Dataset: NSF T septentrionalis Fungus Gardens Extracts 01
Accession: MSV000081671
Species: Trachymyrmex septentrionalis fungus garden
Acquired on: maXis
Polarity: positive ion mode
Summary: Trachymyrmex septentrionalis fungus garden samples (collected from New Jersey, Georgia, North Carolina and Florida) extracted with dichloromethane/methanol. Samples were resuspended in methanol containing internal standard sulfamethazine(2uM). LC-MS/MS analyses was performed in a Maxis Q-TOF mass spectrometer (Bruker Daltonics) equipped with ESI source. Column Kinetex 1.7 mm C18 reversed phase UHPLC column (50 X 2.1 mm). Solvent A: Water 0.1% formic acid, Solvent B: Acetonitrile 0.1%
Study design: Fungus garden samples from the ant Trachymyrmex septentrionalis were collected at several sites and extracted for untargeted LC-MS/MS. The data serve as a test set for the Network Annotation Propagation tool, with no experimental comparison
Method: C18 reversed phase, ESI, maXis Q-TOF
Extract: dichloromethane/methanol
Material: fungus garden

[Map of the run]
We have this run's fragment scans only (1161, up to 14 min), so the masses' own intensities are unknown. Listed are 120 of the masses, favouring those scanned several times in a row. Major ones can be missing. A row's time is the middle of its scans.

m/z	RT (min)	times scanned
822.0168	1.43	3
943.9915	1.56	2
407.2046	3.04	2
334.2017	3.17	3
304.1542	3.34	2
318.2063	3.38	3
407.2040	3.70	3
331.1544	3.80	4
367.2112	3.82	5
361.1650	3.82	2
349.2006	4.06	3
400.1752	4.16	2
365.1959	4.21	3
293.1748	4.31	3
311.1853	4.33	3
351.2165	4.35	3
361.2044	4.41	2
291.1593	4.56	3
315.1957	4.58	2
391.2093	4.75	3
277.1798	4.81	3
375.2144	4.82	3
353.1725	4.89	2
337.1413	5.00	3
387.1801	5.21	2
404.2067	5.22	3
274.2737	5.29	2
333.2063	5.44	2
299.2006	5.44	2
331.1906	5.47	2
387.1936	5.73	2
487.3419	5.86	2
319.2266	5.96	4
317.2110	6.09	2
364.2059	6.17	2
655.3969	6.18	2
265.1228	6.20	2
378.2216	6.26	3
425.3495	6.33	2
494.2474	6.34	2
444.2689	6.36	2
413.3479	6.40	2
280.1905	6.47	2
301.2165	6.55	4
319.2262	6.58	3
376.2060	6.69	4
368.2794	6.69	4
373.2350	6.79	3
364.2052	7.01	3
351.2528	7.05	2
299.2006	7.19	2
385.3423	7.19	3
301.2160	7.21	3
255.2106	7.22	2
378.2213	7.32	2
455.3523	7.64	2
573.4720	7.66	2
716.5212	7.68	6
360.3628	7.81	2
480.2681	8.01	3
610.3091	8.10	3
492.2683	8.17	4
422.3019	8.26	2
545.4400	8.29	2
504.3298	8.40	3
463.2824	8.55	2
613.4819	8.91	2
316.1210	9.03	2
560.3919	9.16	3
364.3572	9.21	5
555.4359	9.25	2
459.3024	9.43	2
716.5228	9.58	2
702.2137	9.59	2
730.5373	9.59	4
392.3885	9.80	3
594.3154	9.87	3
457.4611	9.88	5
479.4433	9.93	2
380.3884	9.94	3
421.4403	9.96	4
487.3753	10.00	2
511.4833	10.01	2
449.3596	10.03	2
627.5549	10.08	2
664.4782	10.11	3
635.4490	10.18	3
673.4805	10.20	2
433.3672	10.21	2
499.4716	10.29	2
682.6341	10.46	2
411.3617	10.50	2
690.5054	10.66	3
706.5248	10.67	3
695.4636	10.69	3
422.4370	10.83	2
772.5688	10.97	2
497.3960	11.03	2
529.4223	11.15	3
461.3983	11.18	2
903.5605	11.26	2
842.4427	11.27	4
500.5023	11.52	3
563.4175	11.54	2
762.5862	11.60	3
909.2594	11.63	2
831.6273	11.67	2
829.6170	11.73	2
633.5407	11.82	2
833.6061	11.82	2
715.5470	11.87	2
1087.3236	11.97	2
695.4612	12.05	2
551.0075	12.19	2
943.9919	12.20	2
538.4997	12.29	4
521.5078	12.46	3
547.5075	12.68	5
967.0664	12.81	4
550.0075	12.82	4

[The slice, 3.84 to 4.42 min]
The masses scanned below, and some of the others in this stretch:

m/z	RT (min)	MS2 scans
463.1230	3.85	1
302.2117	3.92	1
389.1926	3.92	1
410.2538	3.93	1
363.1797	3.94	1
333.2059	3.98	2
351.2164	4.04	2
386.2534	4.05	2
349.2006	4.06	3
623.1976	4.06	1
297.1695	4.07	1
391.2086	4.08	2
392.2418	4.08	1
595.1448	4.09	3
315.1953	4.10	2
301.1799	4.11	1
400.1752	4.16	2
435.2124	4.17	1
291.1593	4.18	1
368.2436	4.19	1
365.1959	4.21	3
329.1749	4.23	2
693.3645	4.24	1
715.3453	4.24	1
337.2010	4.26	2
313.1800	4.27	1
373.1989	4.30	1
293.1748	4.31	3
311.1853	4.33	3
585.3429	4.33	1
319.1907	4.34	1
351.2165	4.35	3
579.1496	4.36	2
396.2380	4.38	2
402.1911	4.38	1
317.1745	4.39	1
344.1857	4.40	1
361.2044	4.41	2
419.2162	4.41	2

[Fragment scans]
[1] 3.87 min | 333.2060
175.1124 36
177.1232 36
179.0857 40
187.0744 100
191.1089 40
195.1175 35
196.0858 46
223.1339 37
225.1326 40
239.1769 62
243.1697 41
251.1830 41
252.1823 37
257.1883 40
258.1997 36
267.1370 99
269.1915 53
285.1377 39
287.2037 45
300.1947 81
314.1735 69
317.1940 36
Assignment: Ion C20H29O4+, likely [M+H]+ of C20H28O4; structure open.

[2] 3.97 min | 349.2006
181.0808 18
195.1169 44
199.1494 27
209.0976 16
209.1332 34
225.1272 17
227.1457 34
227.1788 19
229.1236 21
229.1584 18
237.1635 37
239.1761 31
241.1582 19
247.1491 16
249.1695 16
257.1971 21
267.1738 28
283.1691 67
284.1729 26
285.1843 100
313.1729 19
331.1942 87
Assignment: Ion C20H29O5+, likely [M+H]+ of C20H28O5; structure open.

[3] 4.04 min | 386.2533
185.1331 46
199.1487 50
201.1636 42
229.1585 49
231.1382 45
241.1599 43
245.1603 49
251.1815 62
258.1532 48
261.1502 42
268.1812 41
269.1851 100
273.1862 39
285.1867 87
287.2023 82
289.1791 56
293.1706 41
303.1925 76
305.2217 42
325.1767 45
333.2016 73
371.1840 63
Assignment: Tentative composition C20H36NO6+.

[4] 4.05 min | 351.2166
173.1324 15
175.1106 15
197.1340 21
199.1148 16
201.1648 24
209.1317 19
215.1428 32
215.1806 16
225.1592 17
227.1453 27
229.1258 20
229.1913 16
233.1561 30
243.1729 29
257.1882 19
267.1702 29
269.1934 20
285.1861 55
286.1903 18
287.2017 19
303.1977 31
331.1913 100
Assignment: Ion C20H31O5+, likely [M+H]+ of C20H30O5; structure open.

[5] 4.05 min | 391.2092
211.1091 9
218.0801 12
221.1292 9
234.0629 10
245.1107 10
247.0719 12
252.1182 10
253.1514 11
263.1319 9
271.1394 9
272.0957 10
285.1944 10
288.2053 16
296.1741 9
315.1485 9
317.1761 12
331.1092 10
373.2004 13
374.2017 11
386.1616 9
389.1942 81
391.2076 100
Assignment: Ion C20H32NaO6+, likely [M+Na]+ of C20H32O6; structure open.

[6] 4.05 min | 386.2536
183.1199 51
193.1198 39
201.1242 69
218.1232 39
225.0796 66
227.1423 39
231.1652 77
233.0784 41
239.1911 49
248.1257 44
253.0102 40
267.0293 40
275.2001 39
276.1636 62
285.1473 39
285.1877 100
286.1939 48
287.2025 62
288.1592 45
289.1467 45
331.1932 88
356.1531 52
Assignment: Appears at about the same time as scan 5, and the two masses fit one molecule, C20H32O6, as [M+Na]+ there and [M+NH4]+ here. The ion is then C20H36NO6+.

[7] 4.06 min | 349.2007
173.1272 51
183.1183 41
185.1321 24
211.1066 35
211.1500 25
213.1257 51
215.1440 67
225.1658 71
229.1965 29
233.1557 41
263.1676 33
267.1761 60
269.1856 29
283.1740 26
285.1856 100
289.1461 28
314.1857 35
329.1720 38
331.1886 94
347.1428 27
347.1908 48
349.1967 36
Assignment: Ion C20H29O5+, likely [M+H]+ of C20H28O5; structure open.

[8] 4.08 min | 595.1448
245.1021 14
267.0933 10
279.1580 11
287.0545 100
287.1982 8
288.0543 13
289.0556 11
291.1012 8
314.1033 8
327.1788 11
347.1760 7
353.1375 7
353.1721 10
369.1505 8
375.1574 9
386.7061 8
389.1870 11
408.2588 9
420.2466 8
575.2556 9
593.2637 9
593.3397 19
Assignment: Tentative composition C30H27O13+. Estimated probability 0.81. Class: Flavonoids.
Peak assignments: 375.1574: C24H23O4+ | 353.1375: C21H21O5+ | 291.1012: C19H15O3+ | 289.0556: C11H13O9+ | 287.0545: C15H11O6+ | 245.1021: C11H17O6+

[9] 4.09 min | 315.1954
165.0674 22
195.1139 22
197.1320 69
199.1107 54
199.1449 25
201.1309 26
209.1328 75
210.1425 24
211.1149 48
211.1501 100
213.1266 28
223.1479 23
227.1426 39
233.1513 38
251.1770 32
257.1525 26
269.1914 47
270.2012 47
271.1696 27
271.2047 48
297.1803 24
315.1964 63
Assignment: Ion C20H27O3+, likely [M+H]+ of C20H26O3; structure open.

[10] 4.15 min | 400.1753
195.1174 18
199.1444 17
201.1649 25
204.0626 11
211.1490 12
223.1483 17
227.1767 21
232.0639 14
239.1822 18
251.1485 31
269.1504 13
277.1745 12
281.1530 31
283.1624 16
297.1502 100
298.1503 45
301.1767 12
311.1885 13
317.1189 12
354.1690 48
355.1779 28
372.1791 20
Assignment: Tentative composition C22H26NO6+.

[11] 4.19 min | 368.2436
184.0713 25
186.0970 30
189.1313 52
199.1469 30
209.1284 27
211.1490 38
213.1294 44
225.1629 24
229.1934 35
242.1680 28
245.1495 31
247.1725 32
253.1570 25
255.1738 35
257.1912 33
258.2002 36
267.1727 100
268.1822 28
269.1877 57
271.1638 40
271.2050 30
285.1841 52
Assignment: Tentative composition C20H34NO5+.

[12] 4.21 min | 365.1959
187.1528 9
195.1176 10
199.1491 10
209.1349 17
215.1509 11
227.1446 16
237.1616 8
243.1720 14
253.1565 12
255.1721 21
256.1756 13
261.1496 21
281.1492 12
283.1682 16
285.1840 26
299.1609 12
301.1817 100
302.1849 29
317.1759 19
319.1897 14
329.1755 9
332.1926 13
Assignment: Ion C20H29O6+, likely [M+H]+ of C20H28O6; structure open.

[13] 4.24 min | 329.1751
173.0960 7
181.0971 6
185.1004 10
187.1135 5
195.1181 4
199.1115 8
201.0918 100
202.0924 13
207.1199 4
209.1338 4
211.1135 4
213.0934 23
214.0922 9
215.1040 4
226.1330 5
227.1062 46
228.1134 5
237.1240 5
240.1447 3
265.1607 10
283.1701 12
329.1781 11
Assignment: The ion is C20H25O4+. A better scan would help confirm this.

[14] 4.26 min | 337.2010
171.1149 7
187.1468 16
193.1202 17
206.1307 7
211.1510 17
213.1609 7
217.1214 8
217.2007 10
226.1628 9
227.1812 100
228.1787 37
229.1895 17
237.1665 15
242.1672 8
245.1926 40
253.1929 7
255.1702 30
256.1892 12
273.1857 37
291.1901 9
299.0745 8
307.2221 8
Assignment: Tentative composition C19H29O5+. Some main peaks are unassigned, so the spectrum may be mixed.

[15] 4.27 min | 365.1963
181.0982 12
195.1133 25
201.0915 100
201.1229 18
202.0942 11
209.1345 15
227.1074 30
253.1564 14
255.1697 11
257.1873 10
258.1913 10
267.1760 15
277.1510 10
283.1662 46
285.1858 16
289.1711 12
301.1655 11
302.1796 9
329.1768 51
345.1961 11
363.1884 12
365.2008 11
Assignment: Tentative composition C20H29O6+.

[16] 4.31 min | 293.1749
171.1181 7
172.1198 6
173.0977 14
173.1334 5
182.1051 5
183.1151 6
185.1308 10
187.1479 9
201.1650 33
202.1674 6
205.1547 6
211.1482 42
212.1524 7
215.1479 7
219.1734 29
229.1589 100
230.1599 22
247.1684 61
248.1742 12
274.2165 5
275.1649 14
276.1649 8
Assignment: Ion C17H25O4+, likely [M+H]+ of C17H24O4; structure open. Estimated probability 0.75.
Peak assignments: 275.1649: C17H23O3+ (loss of H2O) | 247.1684: C16H23O2+ (loss of CH2O2) | 229.1589: C16H21O+ (loss of CH2O2 + H2O) | 219.1734: C15H23O+ (loss of C2H2O3) | 211.1482: C16H19+ | 187.1479: C14H19+ (loss of C3H6O4)

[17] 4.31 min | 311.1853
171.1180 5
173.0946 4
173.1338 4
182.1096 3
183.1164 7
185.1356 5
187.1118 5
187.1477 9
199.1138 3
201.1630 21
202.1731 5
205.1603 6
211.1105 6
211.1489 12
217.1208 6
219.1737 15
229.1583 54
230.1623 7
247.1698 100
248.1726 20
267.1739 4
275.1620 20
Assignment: Ion C17H27O5+, likely [M+H]+ of C17H26O5; structure open. Estimated probability 0.78.
Peak assignments: 247.1698: C16H23O2+ (loss of CH2O2 + H2O) | 229.1583: C16H21O+ | 219.1737: C15H23O+ (loss of C2H4O4) | 211.1489: C16H19+ | 201.1630: C15H21+ (loss of C2H6O5) | 187.1477: C14H19+ (loss of C3H8O5) | 183.1164: C14H15+

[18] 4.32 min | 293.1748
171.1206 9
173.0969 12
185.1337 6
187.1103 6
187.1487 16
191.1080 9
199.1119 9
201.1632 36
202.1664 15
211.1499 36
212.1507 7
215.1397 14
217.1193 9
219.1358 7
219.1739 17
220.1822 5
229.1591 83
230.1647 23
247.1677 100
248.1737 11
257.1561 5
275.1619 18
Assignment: Appears at about the same time as scan 17, and the two masses fit one molecule, C17H26O5, as [M+H]+ there and [M+H-H2O]+ here. That would make the ion C17H25O4+.

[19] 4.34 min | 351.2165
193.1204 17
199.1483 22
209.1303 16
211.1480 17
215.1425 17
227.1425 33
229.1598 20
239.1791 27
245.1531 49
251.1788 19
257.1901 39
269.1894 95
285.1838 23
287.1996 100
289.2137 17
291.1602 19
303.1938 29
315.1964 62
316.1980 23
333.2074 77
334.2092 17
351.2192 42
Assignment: The ion is C20H31O5+. A better scan would help confirm this. Estimated probability 0.96.
Peak assignments: 351.2192: precursor | 333.2074: C20H29O4+ (loss of H2O) | 315.1964: C20H27O3+ (loss of 2 H2O) | 303.1938: C19H27O3+ (loss of CH4O2) | 291.1602: C17H23O4+ (loss of C3H8O) | 287.1996: C19H27O2+ (loss of CH2O2 + H2O) | 285.1838: C19H25O2+ | 269.1894: C19H25O+ | 257.1901: C18H25O+ (loss of C2H6O4) | 251.1788: C19H23+ | 245.1531: C16H21O2+ (loss of C4H10O3) | 239.1791: C18H23+ | 215.1425: C15H19O+ (loss of C5H12O4) | 199.1483: C15H19+ (loss of C5H12O5)

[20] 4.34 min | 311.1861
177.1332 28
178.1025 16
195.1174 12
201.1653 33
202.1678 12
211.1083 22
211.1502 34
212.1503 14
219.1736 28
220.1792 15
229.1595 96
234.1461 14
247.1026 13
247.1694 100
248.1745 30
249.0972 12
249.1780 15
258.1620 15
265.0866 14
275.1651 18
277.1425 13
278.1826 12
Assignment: Tentative composition C17H27O5+. This ion alone may not settle the call.

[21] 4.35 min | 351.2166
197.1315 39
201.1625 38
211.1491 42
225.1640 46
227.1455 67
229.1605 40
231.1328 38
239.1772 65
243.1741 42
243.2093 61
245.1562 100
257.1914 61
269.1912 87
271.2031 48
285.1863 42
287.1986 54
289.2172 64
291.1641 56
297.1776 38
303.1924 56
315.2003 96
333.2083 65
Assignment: The ion is C20H31O5+.

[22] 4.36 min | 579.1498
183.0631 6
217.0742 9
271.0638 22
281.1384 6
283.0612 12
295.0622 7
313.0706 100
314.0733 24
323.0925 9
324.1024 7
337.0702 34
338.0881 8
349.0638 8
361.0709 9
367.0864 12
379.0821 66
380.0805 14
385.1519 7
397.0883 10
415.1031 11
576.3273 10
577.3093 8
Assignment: The ion is C30H27O12+. Estimated probability 0.93. Class: Flavonoids.
Ranked candidates for C30H26O12 [M+H]+: 0.15 Vitexin 2''-O-p-coumarate, O=C(C=Cc1ccc(O)cc1)OC1C(c2c(O)cc(O)c3c(=O)cc(-c4ccc(O)cc4)oc23)OC(CO)C(O)C1O | 0.85 other
Peak assignments: 415.1031: C21H19O9+ (loss of C9H8O3) | 379.0821: C21H15O7+ | 361.0709: C21H13O6+ | 337.0702: C19H13O6+ | 323.0925: C19H15O5+ | 313.0706: C17H13O6+

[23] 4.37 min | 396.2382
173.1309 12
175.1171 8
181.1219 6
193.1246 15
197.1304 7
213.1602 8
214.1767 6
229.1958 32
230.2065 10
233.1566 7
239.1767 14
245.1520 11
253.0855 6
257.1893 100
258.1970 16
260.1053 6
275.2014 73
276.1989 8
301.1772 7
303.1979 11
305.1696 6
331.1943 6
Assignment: Tentative composition C21H34NO6+. Estimated probability 0.81.
Peak assignments: 275.2014: C18H27O2+ (loss of C3H7NO4) | 258.1970: C18H26O+• | 257.1893: C18H25O+ (loss of C3H9NO5) | 229.1958: C17H25+ (loss of C4H9NO6) | 181.1219: C11H17O2+

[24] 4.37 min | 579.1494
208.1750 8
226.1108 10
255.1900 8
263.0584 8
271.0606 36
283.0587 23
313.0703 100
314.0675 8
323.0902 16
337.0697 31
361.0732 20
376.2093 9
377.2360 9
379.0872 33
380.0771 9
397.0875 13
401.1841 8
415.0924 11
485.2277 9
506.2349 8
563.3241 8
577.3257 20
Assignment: The ion is C30H27O12+. Estimated probability 0.99.
Ranked candidates for C30H26O12 [M+H]+: 0.14 Vitexin 2''-O-p-coumarate, O=C(C=Cc1ccc(O)cc1)OC1C(c2c(O)cc(O)c3c(=O)cc(-c4ccc(O)cc4)oc23)OC(CO)C(O)C1O | 0.86 other
Peak assignments: 379.0872: C14H19O12+ | 337.0697: C19H13O6+ | 323.0902: C19H15O5+ | 313.0703: C17H13O6+ | 283.0587: C16H11O5+ | 271.0606: C15H11O5+

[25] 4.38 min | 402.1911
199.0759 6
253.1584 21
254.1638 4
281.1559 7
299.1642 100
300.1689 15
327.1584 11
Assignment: The ion is C22H28NO6+. Estimated probability 0.92.
Peak assignments: 327.1584: C20H23O4+ (loss of C2H5NO2) | 299.1642: C19H23O3+ (loss of C3H5NO3) | 253.1584: C18H21O+ (loss of C4H7NO5) | 199.0759: C13H11O2+

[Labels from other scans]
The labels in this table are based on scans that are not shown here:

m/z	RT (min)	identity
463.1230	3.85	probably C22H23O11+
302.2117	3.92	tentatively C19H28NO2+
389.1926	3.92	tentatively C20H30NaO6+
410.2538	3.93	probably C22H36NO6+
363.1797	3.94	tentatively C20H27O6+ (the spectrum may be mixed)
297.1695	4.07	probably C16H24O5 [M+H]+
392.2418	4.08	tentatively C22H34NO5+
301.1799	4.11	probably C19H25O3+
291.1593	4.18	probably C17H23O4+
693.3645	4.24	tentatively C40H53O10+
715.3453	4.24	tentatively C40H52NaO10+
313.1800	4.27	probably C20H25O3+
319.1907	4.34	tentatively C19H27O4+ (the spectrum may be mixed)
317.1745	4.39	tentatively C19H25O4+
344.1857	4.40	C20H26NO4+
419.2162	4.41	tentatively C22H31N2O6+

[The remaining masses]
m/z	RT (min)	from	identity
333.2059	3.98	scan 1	probably C20H28O4 [M+H]+
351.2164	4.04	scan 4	probably C20H30O5 [M+H]+
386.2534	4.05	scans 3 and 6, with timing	probably [M+NH4]+ of the molecule that gives 391.2086 (C20H32O6)
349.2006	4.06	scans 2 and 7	probably C20H28O5 [M+H]+
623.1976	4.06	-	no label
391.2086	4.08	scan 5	probably C20H32O6 [M+Na]+
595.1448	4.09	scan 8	tentatively C30H27O13+
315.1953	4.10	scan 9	probably C20H26O3 [M+H]+
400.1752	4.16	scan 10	tentatively C22H26NO6+
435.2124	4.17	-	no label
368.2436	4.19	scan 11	tentatively C20H34NO5+
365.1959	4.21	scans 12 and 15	probably C20H28O6 [M+H]+
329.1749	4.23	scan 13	probably C20H25O4+
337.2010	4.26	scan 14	tentatively C19H29O5+ (the spectrum may be mixed)
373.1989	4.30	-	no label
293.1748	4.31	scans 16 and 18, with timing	probably [M+H-H2O]+ of the molecule that gives 311.1853 (C17H26O5)
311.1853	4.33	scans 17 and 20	probably C17H26O5 [M+H]+
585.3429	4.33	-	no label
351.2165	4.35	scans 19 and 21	probably C20H31O5+
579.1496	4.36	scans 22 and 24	C30H27O12+
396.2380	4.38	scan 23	tentatively C21H34NO6+
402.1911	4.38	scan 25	C22H28NO6+
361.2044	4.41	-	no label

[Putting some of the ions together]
- At 4.08 min, 2 masses probably come from one molecule, C20H32O6: 391.2086 [M+Na]+ and 386.2534 [M+NH4]+.
- At 4.33 min, 2 masses probably come from one molecule, C17H26O5: 311.1853 [M+H]+ and 293.1748 [M+H-H2O]+.